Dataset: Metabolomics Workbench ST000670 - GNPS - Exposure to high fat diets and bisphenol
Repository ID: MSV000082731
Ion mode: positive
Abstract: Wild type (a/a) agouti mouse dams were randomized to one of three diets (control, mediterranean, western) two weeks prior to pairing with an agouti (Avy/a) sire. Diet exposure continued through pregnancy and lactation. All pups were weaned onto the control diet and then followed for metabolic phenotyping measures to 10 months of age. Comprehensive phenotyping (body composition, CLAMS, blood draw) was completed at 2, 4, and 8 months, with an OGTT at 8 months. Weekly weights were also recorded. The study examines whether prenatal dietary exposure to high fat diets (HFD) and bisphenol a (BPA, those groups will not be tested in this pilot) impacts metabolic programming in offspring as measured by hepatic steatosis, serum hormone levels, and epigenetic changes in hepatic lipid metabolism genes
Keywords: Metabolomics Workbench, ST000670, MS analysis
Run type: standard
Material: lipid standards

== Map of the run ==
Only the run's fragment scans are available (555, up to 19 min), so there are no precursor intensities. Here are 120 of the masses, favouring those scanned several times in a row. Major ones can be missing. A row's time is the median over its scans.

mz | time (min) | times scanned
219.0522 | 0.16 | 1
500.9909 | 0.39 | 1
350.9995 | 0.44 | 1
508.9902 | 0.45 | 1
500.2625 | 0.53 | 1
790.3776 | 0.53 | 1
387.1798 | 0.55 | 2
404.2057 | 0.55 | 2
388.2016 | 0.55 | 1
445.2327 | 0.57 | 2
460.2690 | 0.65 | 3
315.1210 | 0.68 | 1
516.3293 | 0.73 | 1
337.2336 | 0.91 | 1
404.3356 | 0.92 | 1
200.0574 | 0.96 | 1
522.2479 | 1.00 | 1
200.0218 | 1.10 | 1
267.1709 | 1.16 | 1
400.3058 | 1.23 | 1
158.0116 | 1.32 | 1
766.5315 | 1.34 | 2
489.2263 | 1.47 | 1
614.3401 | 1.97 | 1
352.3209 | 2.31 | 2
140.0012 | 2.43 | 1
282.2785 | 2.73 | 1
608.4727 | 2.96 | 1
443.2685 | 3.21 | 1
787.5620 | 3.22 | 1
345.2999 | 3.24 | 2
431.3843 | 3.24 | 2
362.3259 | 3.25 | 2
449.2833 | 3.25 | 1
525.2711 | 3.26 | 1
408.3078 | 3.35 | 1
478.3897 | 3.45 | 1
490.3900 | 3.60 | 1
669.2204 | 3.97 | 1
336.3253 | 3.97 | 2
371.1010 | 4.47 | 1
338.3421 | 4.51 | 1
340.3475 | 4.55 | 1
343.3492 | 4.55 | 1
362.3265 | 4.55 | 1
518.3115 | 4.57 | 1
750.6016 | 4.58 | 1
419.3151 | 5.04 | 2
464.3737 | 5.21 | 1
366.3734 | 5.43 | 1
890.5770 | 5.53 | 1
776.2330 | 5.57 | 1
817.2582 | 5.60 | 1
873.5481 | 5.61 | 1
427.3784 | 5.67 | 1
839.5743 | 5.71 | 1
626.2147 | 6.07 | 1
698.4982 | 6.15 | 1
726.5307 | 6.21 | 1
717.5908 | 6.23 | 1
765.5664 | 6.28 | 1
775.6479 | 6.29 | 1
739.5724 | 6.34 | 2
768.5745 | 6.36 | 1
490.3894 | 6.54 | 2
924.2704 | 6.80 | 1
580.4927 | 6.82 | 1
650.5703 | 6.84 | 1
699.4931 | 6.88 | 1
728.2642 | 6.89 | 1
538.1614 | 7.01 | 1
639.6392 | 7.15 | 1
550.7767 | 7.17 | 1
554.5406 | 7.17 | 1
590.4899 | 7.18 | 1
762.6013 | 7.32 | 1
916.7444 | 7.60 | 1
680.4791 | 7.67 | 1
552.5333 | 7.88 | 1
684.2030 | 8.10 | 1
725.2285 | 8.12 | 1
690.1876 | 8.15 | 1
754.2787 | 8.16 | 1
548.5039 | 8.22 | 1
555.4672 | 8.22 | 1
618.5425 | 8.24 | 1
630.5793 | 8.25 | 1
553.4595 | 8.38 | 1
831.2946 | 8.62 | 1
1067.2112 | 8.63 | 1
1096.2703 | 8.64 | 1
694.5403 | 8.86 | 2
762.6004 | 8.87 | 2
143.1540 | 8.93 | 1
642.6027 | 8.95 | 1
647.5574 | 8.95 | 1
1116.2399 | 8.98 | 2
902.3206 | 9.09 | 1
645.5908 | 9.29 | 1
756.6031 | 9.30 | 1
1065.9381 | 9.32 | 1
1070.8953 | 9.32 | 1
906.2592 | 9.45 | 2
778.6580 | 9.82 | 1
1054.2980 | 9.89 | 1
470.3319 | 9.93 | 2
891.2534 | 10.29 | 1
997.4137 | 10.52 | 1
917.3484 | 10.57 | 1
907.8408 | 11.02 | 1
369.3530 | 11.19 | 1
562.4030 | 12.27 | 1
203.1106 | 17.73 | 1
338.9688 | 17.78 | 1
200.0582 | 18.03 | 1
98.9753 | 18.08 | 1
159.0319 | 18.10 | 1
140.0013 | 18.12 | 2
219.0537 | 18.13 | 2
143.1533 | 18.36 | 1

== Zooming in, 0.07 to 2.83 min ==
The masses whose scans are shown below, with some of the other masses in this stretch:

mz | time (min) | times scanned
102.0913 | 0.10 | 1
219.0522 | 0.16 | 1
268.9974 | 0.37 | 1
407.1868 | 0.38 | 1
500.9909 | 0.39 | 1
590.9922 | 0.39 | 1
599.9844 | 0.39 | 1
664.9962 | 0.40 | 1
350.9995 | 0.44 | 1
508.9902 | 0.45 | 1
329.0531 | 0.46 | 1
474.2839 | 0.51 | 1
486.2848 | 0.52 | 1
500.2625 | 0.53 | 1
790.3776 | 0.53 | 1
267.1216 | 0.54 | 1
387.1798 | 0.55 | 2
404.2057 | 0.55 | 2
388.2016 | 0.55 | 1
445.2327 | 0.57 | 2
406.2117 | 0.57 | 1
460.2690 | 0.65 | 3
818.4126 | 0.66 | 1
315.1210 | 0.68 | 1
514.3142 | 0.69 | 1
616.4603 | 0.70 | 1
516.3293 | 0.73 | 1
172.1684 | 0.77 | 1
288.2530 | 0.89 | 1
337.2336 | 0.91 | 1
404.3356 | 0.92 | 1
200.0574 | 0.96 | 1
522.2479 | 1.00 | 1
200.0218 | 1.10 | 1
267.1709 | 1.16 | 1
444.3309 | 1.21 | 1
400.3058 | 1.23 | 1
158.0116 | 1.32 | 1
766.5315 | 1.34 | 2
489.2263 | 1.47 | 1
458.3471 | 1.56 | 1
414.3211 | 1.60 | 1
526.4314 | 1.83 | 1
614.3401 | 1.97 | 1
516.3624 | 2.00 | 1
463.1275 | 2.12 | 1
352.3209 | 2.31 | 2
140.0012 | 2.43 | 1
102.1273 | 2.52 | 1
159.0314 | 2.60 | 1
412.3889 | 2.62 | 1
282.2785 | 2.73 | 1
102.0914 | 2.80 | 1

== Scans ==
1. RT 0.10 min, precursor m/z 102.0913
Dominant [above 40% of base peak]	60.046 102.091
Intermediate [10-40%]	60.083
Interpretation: Best ion formula, uncertain: C5H12NO+.

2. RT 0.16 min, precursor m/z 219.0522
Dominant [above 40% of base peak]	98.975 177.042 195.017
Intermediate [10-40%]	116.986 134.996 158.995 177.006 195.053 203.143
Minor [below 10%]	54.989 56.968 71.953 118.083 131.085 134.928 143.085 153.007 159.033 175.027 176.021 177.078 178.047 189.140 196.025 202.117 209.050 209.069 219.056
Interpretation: Losses from the precursor: C2H2O to 177.042, C3H6 to 177.006.

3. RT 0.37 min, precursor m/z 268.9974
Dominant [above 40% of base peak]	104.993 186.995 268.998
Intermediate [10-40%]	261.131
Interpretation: Probably not a sample metabolite as such: salt cluster ion, C6H9O6Na4+.

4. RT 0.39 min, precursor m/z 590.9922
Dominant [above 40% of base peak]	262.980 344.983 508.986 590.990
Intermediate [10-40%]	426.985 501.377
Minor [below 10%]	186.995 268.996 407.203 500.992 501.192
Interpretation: Likely inorganic or metal-containing ion.

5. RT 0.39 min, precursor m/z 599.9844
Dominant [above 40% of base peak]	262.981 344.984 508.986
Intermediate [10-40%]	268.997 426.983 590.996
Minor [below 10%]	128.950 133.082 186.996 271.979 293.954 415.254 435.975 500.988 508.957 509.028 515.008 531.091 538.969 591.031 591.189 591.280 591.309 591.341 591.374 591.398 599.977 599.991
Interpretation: Likely inorganic or metal-containing ion.

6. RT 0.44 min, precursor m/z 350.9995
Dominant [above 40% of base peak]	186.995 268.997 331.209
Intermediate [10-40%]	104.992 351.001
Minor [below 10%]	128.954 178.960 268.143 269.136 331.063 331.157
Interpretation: Probably not a sample metabolite as such: salt cluster ion, C8H12O8Na5+. A better scan would help confirm this.

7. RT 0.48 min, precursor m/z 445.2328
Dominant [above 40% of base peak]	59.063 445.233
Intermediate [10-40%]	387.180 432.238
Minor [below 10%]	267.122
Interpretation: Ion formula C24H33N2O6+; adduct and structure open. This ion alone may not settle the call.

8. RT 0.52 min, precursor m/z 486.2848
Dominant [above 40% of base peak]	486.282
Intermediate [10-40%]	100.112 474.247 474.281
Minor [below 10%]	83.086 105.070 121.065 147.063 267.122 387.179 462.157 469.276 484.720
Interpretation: Small ions: 105.070 C8H9+, 100.112 C6H14N+, 83.086 C6H11+.

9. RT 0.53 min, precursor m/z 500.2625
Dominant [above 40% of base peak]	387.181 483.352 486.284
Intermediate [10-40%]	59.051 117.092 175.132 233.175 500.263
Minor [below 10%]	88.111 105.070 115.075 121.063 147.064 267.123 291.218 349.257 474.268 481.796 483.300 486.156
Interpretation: Small ions: 117.092 C6H13O2+, 105.070 C8H9+.

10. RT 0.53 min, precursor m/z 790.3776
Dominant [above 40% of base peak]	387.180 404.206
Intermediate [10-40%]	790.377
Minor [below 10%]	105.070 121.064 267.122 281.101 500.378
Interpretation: Best ion formula, uncertain: C44H56NO12+. This ion alone may not settle the call.
Peak assignments: m/z 267.122 C14H19O5+; m/z 387.180 C22H27O6+; m/z 404.206 C22H30NO6+; m/z 790.377 C44H56NO12+ (precursor)

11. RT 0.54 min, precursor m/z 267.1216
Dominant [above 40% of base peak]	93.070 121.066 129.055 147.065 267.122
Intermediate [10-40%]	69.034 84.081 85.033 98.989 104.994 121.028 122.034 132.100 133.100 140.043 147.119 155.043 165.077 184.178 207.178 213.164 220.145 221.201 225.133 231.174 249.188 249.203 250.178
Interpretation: Small ions: 122.034 C5H4N3O+, 121.066 C8H9O+, 93.070 C7H9+, 84.081 C5H10N+, 69.034 C4H5O+. Commonly read as 84.081 (lysine or pipecolate immonium), though other structures fit.

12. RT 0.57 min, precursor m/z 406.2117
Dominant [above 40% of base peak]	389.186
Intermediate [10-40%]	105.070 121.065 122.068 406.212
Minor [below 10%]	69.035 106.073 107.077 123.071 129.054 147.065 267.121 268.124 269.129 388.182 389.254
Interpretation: Losses from the precursor: NH3 to 389.186. Formula candidates: C24H28N3O3+, score 0.74; C22H29N3NaO3+, score 0.09. The first would be C24H27N3O3 as [M+H]+. If C24H28N3O3+: fragments: 389.186 C24H25N2O3+, 269.129 C16H17N2O2+, 121.065 C8H9O+, 105.070 C8H9+.

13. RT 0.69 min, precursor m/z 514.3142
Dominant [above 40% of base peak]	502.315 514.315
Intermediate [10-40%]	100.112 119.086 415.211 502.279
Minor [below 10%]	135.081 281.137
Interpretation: Small ions: 119.086 C9H11+, 100.112 C6H14N+.

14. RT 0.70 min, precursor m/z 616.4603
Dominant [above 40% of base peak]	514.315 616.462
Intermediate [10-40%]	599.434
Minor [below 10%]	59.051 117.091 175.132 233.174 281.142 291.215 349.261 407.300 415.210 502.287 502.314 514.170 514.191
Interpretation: Best ion formula, uncertain: C30H66NO11+. A better scan would help confirm this.

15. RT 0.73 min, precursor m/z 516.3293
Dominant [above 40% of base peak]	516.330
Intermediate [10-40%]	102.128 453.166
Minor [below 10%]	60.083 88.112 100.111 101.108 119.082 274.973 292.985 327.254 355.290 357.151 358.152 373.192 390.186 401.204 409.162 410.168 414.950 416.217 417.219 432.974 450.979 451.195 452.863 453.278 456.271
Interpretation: Small ions: 102.128 C6H16N+, 101.108 C5H13N2+, 88.112 C5H14N+.

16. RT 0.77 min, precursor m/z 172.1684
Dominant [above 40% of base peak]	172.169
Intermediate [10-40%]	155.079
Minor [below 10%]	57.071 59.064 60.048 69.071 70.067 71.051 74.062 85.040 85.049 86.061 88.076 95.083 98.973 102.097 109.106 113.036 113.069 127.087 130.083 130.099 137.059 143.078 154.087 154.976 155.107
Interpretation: Small ions: 88.076 C4H10NO+.

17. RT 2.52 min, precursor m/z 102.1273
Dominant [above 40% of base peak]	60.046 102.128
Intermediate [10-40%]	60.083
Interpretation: Best ion formula, uncertain: C6H16N+.

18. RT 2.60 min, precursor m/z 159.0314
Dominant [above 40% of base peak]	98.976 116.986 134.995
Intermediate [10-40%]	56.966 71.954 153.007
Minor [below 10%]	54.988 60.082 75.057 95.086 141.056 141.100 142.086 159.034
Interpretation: Likely inorganic or metal-containing ion.

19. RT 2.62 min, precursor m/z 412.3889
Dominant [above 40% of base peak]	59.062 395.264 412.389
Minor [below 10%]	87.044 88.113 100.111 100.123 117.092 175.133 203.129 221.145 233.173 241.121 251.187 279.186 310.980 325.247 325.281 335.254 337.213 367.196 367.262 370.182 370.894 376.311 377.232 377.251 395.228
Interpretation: Small ions: 117.092 C6H13O2+, 88.113 C5H14N+, 87.044 C4H7O2+.

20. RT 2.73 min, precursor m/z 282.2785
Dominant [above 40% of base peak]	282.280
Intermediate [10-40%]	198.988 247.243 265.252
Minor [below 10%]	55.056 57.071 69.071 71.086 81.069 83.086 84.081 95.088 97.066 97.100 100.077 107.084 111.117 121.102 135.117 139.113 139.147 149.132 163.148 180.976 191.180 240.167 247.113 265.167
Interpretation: Ion formula C18H36NO+; adduct and structure open.

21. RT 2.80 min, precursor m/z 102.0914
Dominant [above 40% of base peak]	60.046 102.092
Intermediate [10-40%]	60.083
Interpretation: Best ion formula, uncertain: C5H12NO+.

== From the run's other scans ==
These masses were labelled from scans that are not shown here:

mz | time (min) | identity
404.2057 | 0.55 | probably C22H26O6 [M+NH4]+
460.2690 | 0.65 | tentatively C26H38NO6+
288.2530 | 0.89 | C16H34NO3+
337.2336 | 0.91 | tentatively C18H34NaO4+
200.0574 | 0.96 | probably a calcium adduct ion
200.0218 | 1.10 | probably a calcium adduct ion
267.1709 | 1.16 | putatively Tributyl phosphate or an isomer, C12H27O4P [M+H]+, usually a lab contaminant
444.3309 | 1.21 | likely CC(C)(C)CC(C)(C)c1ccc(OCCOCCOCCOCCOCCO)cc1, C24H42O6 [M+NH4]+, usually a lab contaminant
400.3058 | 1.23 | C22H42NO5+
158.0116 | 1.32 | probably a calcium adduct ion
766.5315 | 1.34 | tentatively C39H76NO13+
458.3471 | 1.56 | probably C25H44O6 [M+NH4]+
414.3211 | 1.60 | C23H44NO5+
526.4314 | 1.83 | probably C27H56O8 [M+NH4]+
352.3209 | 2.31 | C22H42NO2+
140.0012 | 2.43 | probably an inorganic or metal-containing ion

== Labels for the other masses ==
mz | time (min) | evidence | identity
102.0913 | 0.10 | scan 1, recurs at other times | tentatively C5H12NO+ (perhaps background, or a peak's tail)
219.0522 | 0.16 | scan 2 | unassigned
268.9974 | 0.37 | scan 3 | probably a salt cluster ion
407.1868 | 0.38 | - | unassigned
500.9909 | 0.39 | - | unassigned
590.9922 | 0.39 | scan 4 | probably an inorganic or metal-containing ion
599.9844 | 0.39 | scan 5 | probably an inorganic or metal-containing ion
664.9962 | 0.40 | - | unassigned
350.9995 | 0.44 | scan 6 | probably a salt cluster ion
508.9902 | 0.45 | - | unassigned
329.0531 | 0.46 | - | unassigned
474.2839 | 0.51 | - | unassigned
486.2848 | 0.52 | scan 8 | unassigned
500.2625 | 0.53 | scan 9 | unassigned
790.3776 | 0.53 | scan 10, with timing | probably [2M+NH4]+ of the molecule that gives 404.2057 (C22H26O6)
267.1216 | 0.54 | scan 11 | unassigned
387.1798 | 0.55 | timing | probably [M+H]+ of the molecule that gives 404.2057 (C22H26O6)
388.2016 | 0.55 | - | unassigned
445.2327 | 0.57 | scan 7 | probably C24H33N2O6+
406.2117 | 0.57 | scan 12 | unassigned
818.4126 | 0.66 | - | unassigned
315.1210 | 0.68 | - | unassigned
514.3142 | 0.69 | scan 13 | unassigned
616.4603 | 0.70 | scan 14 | tentatively C30H66NO11+
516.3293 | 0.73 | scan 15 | unassigned
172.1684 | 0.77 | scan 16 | unassigned
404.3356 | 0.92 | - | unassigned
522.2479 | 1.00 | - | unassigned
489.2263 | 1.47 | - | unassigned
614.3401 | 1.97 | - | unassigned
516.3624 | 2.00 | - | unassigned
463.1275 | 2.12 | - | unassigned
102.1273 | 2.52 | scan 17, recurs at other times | tentatively C6H16N+ (perhaps background, or a peak's tail)
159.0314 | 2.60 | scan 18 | probably an inorganic or metal-containing ion
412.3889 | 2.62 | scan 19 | unassigned
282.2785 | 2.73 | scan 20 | probably C18H36NO+
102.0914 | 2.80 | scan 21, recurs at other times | tentatively C5H12NO+ (perhaps background, or a peak's tail)

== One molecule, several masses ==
- At 0.55 min, 3 masses probably come from one molecule, C22H26O6: 404.2057 [M+NH4]+, 387.1798 [M+H]+ and 790.3776 [2M+NH4]+.